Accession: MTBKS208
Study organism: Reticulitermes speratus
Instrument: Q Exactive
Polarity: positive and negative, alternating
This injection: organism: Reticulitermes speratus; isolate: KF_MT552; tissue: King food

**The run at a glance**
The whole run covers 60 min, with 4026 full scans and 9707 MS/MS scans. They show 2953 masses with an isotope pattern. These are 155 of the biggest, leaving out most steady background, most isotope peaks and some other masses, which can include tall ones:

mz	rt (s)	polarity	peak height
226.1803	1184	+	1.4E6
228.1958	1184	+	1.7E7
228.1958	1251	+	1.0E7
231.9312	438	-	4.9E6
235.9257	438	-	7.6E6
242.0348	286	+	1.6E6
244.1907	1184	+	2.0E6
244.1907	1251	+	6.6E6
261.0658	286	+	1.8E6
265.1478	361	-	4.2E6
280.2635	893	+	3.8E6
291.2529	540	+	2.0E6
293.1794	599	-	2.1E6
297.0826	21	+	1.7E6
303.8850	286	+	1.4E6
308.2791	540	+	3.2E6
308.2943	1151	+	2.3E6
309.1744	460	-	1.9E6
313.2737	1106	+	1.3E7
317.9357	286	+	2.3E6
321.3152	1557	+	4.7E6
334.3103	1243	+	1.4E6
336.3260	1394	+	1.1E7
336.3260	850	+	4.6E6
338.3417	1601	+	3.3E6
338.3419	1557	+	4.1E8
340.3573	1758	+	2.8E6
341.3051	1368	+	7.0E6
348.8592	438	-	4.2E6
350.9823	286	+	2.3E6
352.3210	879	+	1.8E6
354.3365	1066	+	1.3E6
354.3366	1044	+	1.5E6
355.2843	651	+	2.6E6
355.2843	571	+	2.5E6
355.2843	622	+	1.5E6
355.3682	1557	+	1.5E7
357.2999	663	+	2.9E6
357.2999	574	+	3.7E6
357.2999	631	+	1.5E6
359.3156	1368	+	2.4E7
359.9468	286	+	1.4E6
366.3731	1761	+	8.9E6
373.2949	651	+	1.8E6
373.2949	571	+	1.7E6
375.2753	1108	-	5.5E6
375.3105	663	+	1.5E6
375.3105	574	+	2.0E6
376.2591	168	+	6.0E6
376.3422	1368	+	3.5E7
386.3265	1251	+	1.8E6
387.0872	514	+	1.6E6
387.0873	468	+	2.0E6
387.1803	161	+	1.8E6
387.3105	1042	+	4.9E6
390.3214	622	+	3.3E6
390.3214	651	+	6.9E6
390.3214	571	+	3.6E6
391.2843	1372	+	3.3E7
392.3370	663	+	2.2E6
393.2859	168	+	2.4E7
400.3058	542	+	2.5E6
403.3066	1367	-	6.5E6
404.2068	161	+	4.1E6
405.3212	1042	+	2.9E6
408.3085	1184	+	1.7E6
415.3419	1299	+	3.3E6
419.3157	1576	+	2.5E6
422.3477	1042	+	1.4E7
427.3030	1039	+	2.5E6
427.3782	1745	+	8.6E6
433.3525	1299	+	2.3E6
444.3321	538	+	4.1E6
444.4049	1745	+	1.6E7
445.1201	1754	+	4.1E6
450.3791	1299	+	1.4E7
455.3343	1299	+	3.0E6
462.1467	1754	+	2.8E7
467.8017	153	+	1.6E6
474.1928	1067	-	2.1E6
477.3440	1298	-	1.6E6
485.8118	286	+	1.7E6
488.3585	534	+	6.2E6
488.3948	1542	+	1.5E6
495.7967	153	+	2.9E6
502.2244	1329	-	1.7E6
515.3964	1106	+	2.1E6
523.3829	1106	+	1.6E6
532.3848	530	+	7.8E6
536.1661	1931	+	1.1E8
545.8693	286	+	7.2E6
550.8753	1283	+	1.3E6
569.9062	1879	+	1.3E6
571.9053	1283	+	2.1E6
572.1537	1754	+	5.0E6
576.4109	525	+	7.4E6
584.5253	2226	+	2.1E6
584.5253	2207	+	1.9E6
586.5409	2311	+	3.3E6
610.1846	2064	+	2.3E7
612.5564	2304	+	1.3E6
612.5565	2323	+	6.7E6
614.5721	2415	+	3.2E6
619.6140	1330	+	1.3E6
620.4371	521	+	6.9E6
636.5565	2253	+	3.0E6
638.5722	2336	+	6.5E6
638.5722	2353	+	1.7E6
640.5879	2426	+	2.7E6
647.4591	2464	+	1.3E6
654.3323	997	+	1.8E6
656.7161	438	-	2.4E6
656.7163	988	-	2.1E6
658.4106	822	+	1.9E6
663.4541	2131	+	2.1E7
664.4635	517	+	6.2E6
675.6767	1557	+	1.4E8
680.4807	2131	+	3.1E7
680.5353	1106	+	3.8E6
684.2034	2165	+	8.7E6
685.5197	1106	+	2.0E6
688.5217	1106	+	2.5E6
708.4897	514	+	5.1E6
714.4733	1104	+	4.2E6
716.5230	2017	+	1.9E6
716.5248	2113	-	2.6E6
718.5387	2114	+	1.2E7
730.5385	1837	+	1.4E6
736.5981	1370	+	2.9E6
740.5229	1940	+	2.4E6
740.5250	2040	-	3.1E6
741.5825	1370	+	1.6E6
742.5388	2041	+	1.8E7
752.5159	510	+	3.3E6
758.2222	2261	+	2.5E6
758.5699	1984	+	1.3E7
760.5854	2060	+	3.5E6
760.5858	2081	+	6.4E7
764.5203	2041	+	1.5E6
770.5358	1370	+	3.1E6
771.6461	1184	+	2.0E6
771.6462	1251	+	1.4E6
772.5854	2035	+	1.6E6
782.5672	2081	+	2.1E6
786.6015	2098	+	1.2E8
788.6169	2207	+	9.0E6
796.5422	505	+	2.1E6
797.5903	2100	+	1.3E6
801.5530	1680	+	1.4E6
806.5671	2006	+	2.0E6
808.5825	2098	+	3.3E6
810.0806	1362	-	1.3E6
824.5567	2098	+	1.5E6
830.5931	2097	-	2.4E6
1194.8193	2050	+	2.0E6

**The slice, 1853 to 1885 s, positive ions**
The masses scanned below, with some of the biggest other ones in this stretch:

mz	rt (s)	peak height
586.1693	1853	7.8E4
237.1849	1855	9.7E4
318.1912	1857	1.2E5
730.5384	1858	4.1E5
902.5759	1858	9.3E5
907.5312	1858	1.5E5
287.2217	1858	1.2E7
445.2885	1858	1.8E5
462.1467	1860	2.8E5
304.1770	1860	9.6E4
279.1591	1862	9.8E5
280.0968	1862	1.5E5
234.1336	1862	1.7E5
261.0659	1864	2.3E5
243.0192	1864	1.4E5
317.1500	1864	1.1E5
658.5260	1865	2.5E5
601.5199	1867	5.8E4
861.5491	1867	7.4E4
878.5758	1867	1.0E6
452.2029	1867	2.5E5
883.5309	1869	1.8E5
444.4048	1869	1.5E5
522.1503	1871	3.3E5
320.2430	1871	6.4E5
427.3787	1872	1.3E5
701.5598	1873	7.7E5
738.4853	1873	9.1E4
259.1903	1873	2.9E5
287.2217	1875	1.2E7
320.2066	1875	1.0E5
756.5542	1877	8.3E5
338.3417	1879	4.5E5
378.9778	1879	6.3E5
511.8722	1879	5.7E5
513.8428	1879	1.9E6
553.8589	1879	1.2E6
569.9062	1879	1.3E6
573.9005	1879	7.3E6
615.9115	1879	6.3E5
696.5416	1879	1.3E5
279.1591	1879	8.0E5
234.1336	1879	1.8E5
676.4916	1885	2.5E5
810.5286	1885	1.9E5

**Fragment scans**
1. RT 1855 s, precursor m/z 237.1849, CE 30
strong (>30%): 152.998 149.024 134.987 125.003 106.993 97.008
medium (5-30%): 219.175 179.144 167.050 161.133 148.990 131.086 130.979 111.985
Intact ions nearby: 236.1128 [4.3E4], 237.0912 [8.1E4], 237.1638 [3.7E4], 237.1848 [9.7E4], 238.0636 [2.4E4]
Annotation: Ion formula C15H25O2+; adduct and structure open. This scan alone may not settle the call. Much of the strong signal is not assigned to this ion. The spectrum may be mixed.

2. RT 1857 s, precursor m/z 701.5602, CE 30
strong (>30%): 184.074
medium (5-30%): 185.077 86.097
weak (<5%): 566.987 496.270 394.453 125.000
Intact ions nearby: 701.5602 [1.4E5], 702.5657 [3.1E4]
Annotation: sphingomyelin; SM 34:2;O2; C39H77N2O6P; [M+H]+.
Peak formulas, by exact mass:
184.074 C5H15NO4P+
86.097 C5H12N+

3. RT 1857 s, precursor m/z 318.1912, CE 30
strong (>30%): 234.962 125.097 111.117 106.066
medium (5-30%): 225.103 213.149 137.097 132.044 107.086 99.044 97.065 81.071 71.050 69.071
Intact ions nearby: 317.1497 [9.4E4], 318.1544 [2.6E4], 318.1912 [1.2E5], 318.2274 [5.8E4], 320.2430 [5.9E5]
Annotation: Tentative composition C15H28NO6+. Estimated probability 0.78.
Peak formulas, by exact mass:
213.149 C12H21O3+ (loss of C3H7NO3)
137.097 C9H13O+ (loss of C6H15NO5)
125.097 C8H13O+ (loss of C7H15NO5)
111.117 C8H15+
107.086 C8H11+
99.044 C5H7O2+
97.065 C6H9O+
81.071 C6H9+
71.050 C4H7O+
69.071 C5H9+

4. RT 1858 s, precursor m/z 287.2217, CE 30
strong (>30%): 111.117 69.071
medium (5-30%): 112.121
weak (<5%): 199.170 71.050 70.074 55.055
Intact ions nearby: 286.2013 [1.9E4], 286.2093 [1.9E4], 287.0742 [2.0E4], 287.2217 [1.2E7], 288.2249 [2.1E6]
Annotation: [M+H]+ of C16H30O4: 2,2,4-Trimethyl-1,3-pentadienol diisobutyrate, CC(C)C(=O)OCC(C)(C)C(OC(=O)C(C)C)C(C)C. Estimated probability 0.93. Likely class: Carboxylic acids and derivatives.
Peak formulas, by exact mass:
111.117 C8H15+ (loss of C8H16O4)
69.071 C5H9+
Ranked candidates for C16H30O4 [M+H]+:
2,2,4-Trimethyl-1,3-pentadienol diisobutyrate, CC(C)C(=O)OCC(C)(C)C(OC(=O)C(C)C)C(C)C (0.93)
something else (0.07)

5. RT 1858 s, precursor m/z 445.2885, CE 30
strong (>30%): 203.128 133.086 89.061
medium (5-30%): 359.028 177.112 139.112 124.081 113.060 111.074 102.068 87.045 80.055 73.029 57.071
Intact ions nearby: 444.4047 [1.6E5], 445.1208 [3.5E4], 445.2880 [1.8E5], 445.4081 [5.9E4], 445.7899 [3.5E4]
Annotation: Unassigned.

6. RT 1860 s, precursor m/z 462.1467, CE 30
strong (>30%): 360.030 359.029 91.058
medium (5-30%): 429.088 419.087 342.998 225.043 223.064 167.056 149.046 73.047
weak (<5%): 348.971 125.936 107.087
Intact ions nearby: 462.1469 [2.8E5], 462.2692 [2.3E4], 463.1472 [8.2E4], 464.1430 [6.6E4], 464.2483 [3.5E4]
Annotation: Reads as siloxane background ion. Estimated probability 0.95.

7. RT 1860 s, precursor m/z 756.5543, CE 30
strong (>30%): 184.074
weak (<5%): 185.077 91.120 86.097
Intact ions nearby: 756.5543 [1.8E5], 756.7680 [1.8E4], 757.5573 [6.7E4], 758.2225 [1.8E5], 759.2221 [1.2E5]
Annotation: phosphatidylcholine; PC 34:3; C42H78NO8P; [M+H]+.
Peak formulas, by exact mass:
184.074 C5H15NO4P+
86.097 C5H12N+

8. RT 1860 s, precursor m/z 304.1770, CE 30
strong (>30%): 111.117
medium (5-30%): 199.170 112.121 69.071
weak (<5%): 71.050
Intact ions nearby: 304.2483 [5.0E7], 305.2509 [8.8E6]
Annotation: [M+H]+ of C15H21N5O2; a weak lead is N=C(N)NCCCC1NC(=O)C(Cc2ccccc2)NC1=O or something close to it. The call may need more than this one scan. Estimated probability 0.52. The spectrum may be mixed.
Peak formulas, by exact mass:
111.117 C8H15+ (loss of C7H7N5O2)
69.071 C5H9+

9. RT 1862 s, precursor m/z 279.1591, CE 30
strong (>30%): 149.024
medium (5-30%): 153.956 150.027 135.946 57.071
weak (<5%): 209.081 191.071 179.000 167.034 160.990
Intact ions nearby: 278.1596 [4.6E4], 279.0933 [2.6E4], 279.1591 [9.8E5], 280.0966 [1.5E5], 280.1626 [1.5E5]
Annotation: [M+H]+ of C16H22O4; a weak lead is Dibutyl phthalate, CCCCOC(=O)c1ccccc1C(=O)OCCCC or something close to it. Estimated probability 0.54. Likely class: Benzene and substituted derivatives.
Peak formulas, by exact mass:
149.024 C8H5O3+ (loss of C8H18O)
57.071 C4H9+

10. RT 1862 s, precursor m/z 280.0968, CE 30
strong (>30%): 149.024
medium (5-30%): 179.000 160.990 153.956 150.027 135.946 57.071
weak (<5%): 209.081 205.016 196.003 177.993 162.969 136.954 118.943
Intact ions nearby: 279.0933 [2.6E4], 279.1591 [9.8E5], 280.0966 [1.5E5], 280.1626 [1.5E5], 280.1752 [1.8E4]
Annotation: Candidate ion formulas, none certain: C17H14NO3+, score 0.09. The spectrum may be mixed.

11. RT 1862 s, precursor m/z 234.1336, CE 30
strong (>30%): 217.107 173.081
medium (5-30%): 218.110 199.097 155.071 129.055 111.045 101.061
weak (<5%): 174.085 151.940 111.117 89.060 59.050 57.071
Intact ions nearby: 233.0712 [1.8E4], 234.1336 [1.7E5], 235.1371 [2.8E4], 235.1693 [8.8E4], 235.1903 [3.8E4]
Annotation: Ion formula C10H20NO5+; adduct and structure open. Estimated probability 1.00.
Peak formulas, by exact mass:
217.107 C10H17O5+ (loss of NH3)
199.097 C10H15O4+ (loss of H2O + NH3)
173.081 C8H13O4+ (loss of C2H7NO)
155.071 C8H11O3+
129.055 C6H9O3+ (loss of C4H11NO2)
111.045 C6H7O2+
101.061 C5H9O2+ (loss of C5H11NO3)
89.060 C4H9O2+ (loss of C6H11NO3)
57.071 C4H9+ (loss of C6H11NO5)

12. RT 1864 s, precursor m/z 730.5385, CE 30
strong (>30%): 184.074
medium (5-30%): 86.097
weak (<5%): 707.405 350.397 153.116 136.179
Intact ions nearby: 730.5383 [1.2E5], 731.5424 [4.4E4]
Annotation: Level 3: PC 32:2 | C40H76NO8P | [M+H]+.
Peak formulas, by exact mass:
184.074 C5H15NO4P+
86.097 C5H12N+

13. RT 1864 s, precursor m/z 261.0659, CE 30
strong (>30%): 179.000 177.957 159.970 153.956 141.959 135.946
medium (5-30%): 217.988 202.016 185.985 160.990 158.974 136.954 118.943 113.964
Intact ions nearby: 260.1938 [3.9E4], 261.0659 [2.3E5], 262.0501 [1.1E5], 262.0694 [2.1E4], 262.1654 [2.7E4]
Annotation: Reads as iron adduct ion (FeC9H19NO4+). Estimated probability 0.83.

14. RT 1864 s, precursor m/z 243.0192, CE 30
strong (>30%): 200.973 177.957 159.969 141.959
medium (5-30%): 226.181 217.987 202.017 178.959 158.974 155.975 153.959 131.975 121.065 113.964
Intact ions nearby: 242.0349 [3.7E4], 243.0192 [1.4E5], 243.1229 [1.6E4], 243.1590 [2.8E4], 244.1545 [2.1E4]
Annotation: Reads as inorganic or metal-containing ion. Estimated probability 0.80.

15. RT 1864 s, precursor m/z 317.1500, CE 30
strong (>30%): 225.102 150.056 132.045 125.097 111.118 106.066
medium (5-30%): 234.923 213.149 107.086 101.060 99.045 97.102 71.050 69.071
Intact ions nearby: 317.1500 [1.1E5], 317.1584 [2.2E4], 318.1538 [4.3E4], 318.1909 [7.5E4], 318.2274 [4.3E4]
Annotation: Candidate ion formulas, none certain: C17H21N2O4+, score 0.57. If right, neutral C17H20N2O4, [M+H]+. Assuming C17H21N2O4+: fragments: 225.102 C14H13N2O+, 150.056 C8H8NO2+, 132.045 C8H6NO+, 125.097 C8H13O+, 111.118 C8H15+, 107.086 C8H11+, 106.066 C7H8N+, 101.060 C5H9O2+, 99.045 C5H7O2+, 97.102 C7H13+, 71.050 C4H7O+, 69.071 C5H9+.

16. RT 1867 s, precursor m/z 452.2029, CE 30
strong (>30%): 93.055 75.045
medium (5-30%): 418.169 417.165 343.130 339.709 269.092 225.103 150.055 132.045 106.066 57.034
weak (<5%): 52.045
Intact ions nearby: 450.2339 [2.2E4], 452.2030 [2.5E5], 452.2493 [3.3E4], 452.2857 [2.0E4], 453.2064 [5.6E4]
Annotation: C21H30N3O8+; most likely C21H26N2O8 as [M+NH4]+. No structure assigned. Estimated probability 0.95. Likely class: Benzene and substituted derivatives.
Peak formulas, by exact mass:
343.130 C18H19N2O5+
225.103 C14H13N2O+
150.055 C8H8NO2+
132.045 C8H6NO+
106.066 C7H8N+
93.055 C3H9O3+
75.045 C3H7O2+
57.034 C3H5O+
Ranked candidates for C21H26N2O8 [M+NH4]+:
O=C(Nc1ccc(Cc2ccc(NC(=O)OCC(O)CO)cc2)cc1)OCC(O)CO (in silico) (0.21)
O=C(Nc1ccc(Cc2ccc(NC(=O)OC(CO)CO)cc2)cc1)OC(CO)CO (0.06)
something else (0.73)

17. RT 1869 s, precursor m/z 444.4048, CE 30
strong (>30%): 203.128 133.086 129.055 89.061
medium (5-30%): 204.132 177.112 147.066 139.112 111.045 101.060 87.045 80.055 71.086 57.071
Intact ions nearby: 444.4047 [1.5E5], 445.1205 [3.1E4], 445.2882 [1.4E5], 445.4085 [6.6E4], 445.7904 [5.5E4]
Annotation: C26H54NO4+; most likely C26H50O4 as [M+NH4]+. No structure assigned. Estimated probability 0.95.
Peak formulas, by exact mass:
203.128 C10H19O4+
147.066 C6H11O4+
139.112 C9H15O+
129.055 C6H9O3+
111.045 C6H7O2+
101.060 C5H9O2+
87.045 C4H7O2+
71.086 C5H11+
57.071 C4H9+
Ranked candidates for C26H50O4 [M+NH4]+:
Dioctyl sebacate, CCCCCCCCOC(=O)CCCCCCCCC(=O)OCCCCCCCC (0.25)
bis (2ethylhexyl) sebacate, CCCCC(CC)COC(=O)CCCCCCCCC(=O)OCC(CC)CCCC (0.11)
bis(6-methylheptyl) decanedioate, CC(C)CCCCCOC(=O)CCCCCCCCC(=O)OCCCCCC(C)C (0.07)
something else (0.57)

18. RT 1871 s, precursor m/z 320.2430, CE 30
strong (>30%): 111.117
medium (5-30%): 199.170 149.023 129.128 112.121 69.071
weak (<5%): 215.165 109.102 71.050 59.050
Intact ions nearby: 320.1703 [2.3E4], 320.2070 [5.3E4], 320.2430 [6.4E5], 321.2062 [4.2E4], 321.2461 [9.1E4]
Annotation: C16H34NO5+; most likely C16H30O5 as [M+NH4]+. No structure assigned. Estimated probability 0.95.
Peak formulas, by exact mass:
199.170 C12H23O2+ (loss of C4H11NO3)
129.128 C8H17O+ (loss of C8H17NO4)
111.117 C8H15+
69.071 C5H9+

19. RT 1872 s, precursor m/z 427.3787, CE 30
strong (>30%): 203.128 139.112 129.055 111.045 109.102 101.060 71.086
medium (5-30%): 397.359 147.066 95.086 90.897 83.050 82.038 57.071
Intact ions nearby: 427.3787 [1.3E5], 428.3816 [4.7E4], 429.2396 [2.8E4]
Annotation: C26H51O4+; most likely C26H50O4 as [M+H]+. No structure assigned. Estimated probability 0.96.
Peak formulas, by exact mass:
203.128 C10H19O4+
147.066 C6H11O4+
139.112 C9H15O+
129.055 C6H9O3+
111.045 C6H7O2+
109.102 C8H13+
101.060 C5H9O2+
95.086 C7H11+
83.050 C5H7O+
71.086 C5H11+
57.071 C4H9+

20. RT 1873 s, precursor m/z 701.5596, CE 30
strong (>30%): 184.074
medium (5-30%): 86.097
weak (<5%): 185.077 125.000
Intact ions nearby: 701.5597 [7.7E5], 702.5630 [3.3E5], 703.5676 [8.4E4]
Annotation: sphingomyelin; SM 34:2;O2; C39H77N2O6P; [M+H]+.
Peak formulas, by exact mass:
184.074 C5H15NO4P+
86.097 C5H12N+

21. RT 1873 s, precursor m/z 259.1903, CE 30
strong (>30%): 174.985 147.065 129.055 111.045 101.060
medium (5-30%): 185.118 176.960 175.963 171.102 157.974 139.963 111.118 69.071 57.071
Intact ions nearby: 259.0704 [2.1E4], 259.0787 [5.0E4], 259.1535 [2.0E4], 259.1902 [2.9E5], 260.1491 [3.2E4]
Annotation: C14H27O4+; most likely C14H26O4 as [M+H]+. No structure assigned. Estimated probability 0.98. Likely class: Fatty Acyls.
Peak formulas, by exact mass:
185.118 C10H17O3+ (loss of C4H10O)
171.102 C9H15O3+ (loss of C5H12O)
147.065 C6H11O4+ (loss of C8H16)
129.055 C6H9O3+ (loss of C8H18O)
111.118 C8H15+ (loss of C6H12O4)
111.045 C6H7O2+
101.060 C5H9O2+ (loss of C9H18O2)
69.071 C5H9+ (loss of C9H18O4)
57.071 C4H9+
Ranked candidates for C14H26O4 [M+H]+:
Diisobutyl adipate, CC(C)COC(=O)CCCCC(=O)OCC(C)C (0.49)
dibutyladipate, CCCCOC(=O)CCCCC(=O)OCCCC (0.13)
something else (0.38)

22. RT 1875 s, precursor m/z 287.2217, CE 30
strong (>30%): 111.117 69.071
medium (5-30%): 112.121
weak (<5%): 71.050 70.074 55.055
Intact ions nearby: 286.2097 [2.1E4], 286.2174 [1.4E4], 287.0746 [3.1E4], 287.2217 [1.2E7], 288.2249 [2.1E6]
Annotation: [M+H]+ of C16H30O4: 2,2,4-Trimethyl-1,3-pentadienol diisobutyrate, CC(C)C(=O)OCC(C)(C)C(OC(=O)C(C)C)C(C)C. Estimated probability 0.93.
Peak formulas, by exact mass:
111.117 C8H15+ (loss of C8H16O4)
69.071 C5H9+
Ranked candidates for C16H30O4 [M+H]+:
2,2,4-Trimethyl-1,3-pentadienol diisobutyrate, CC(C)C(=O)OCC(C)(C)C(OC(=O)C(C)C)C(C)C (0.93)
something else (0.07)

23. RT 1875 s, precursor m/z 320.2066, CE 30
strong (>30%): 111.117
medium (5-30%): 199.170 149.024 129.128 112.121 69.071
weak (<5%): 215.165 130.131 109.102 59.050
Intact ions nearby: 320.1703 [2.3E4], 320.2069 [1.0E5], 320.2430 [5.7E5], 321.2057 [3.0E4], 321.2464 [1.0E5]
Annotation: C15H30NO6+; most likely C15H26O6 as [M+NH4]+. No structure assigned. Estimated probability 0.78. The spectrum may be mixed.
Peak formulas, by exact mass:
199.170 C12H23O2+ (loss of C3H7NO4)
149.024 C8H5O3+
129.128 C8H17O+ (loss of C7H13NO5)
111.117 C8H15+
69.071 C5H9+

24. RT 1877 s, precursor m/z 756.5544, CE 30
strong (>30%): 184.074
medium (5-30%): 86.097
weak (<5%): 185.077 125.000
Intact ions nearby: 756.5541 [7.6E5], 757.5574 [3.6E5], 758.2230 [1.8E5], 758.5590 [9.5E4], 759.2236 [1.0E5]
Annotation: phosphatidylcholine; PC 34:3; C42H78NO8P; [M+H]+.
Peak formulas, by exact mass:
184.074 C5H15NO4P+
86.097 C5H12N+

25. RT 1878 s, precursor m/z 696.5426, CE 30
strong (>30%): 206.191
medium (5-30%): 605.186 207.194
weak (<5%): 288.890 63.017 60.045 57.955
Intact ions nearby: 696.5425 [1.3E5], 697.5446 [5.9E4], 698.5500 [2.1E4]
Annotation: Candidate ion formulas, none certain: C40H74NO8+, score 0.12.

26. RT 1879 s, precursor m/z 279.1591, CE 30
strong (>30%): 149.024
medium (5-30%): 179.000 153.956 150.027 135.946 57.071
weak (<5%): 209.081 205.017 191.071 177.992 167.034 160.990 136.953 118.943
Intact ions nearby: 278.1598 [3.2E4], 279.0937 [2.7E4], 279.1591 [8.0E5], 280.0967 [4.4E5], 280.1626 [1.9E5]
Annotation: C16H23O4+; most likely C16H22O4 as [M+H]+. No structure assigned. Estimated probability 1.00.
Peak formulas, by exact mass:
149.024 C8H5O3+ (loss of C8H18O)
57.071 C4H9+

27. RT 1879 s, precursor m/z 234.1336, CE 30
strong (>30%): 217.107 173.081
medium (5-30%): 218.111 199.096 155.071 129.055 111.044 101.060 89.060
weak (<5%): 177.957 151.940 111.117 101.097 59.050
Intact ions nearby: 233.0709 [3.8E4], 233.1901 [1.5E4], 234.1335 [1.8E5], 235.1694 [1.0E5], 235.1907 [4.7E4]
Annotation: Ion formula C10H20NO5+; adduct and structure open. Estimated probability 1.00.
Peak formulas, by exact mass:
217.107 C10H17O5+ (loss of NH3)
199.096 C10H15O4+ (loss of H2O + NH3)
173.081 C8H13O4+ (loss of C2H7NO)
155.071 C8H11O3+
129.055 C6H9O3+ (loss of C4H11NO2)
111.044 C6H7O2+
101.060 C5H9O2+ (loss of C5H11NO3)
89.060 C4H9O2+ (loss of C6H11NO3)

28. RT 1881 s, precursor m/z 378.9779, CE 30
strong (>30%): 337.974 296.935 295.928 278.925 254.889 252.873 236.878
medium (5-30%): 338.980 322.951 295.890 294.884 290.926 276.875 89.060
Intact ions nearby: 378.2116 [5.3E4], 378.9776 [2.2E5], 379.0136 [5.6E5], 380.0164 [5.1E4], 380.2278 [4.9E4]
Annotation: Reads as inorganic or metal-containing ion. Estimated probability 0.80. The spectrum may be mixed.

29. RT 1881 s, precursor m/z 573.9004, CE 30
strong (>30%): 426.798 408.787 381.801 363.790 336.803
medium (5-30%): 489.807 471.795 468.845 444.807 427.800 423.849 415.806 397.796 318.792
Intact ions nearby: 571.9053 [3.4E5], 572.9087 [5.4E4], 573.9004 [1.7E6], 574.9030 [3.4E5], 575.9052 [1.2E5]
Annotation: Reads as inorganic or metal-containing ion. Estimated probability 0.80.

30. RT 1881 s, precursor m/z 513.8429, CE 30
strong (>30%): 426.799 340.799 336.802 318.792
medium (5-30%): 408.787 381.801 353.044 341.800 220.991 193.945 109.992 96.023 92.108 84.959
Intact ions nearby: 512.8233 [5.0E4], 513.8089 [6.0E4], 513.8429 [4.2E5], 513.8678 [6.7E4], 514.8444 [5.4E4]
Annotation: Reads as inorganic or metal-containing ion. Estimated probability 0.65.

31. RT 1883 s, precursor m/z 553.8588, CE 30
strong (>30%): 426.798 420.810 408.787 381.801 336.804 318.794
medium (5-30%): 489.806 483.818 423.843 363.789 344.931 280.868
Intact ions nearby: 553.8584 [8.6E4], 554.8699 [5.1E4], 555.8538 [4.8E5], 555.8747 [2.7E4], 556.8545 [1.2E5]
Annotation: Reads as inorganic or metal-containing ion. Estimated probability 0.80.

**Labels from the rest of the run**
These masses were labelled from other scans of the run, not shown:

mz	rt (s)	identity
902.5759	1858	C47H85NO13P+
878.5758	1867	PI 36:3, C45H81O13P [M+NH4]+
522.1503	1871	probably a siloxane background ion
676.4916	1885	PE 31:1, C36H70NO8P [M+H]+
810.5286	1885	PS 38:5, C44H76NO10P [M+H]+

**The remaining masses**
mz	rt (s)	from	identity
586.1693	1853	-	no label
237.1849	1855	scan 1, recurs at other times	probably C15H25O2+ (the spectrum may be mixed) (perhaps background, or a peak's tail)
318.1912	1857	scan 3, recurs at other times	tentatively C15H28NO6+ (perhaps background, or a peak's tail)
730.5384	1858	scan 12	PC 32:2, C40H76NO8P [M+H]+
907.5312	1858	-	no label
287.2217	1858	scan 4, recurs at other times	2,2,4-Trimethyl-1,3-pentadienol diisobutyrate, C16H30O4 [M+H]+, usually a lab contaminant (perhaps background, or a peak's tail)
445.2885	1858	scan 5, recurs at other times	no label (perhaps background, or a peak's tail)
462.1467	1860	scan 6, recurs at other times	probably a siloxane background ion (perhaps background, or a peak's tail)
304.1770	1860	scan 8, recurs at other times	tentatively N=C(N)NCCCC1NC(=O)C(Cc2ccccc2)NC1=O or an isomer, C15H21N5O2 [M+H]+ (the spectrum may be mixed) (perhaps background, or a peak's tail)
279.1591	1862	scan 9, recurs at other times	tentatively Dibutyl phthalate or an isomer, C16H22O4 [M+H]+, usually a lab contaminant (perhaps background, or a peak's tail)
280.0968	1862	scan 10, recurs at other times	no label (perhaps background, or a peak's tail)
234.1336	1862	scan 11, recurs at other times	C10H20NO5+ (perhaps background, or a peak's tail)
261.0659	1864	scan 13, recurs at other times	probably an iron adduct ion (perhaps background, or a peak's tail)
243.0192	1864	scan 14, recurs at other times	probably an inorganic or metal-containing ion (perhaps background, or a peak's tail)
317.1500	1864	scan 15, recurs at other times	no label (perhaps background, or a peak's tail)
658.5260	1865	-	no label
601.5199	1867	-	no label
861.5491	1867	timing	probably [M+H]+ of the molecule that gives 878.5758 (PI 36:3)
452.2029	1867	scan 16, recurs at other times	probably C21H26N2O8 [M+NH4]+ (perhaps background, or a peak's tail)
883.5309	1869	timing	probably [M+Na]+ of the molecule that gives 878.5758 (PI 36:3)
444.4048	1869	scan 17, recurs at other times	probably C26H50O4 [M+NH4]+ (perhaps background, or a peak's tail)
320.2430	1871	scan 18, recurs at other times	probably C16H30O5 [M+NH4]+ (perhaps background, or a peak's tail)
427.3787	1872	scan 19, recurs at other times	probably C26H50O4 [M+H]+ (perhaps background, or a peak's tail)
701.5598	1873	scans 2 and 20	SM 34:2;O2, C39H77N2O6P [M+H]+
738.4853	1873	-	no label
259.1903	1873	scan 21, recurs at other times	probably C14H26O4 [M+H]+ (perhaps background, or a peak's tail)
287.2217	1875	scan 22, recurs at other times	2,2,4-Trimethyl-1,3-pentadienol diisobutyrate, C16H30O4 [M+H]+, usually a lab contaminant (perhaps background, or a peak's tail)
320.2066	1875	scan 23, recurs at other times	probably C15H26O6 [M+NH4]+ (the spectrum may be mixed) (perhaps background, or a peak's tail)
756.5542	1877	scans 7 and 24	PC 34:3, C42H78NO8P [M+H]+
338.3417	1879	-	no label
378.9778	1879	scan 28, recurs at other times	probably an inorganic or metal-containing ion (perhaps background, or a peak's tail)
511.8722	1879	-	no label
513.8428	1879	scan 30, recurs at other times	probably an inorganic or metal-containing ion (perhaps background, or a peak's tail)
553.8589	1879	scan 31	probably an inorganic or metal-containing ion
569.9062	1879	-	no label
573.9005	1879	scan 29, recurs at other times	probably an inorganic or metal-containing ion (perhaps background, or a peak's tail)
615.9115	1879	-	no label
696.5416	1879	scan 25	no label
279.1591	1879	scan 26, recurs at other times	probably C16H22O4 [M+H]+ (perhaps background, or a peak's tail)
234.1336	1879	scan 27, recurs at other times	C10H20NO5+ (perhaps background, or a peak's tail)

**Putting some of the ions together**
- At 1867 s, 3 masses probably come from one molecule, PI 36:3 (C45H81O13P): 878.5758 [M+NH4]+, 861.5491 [M+H]+ and 883.5309 [M+Na]+.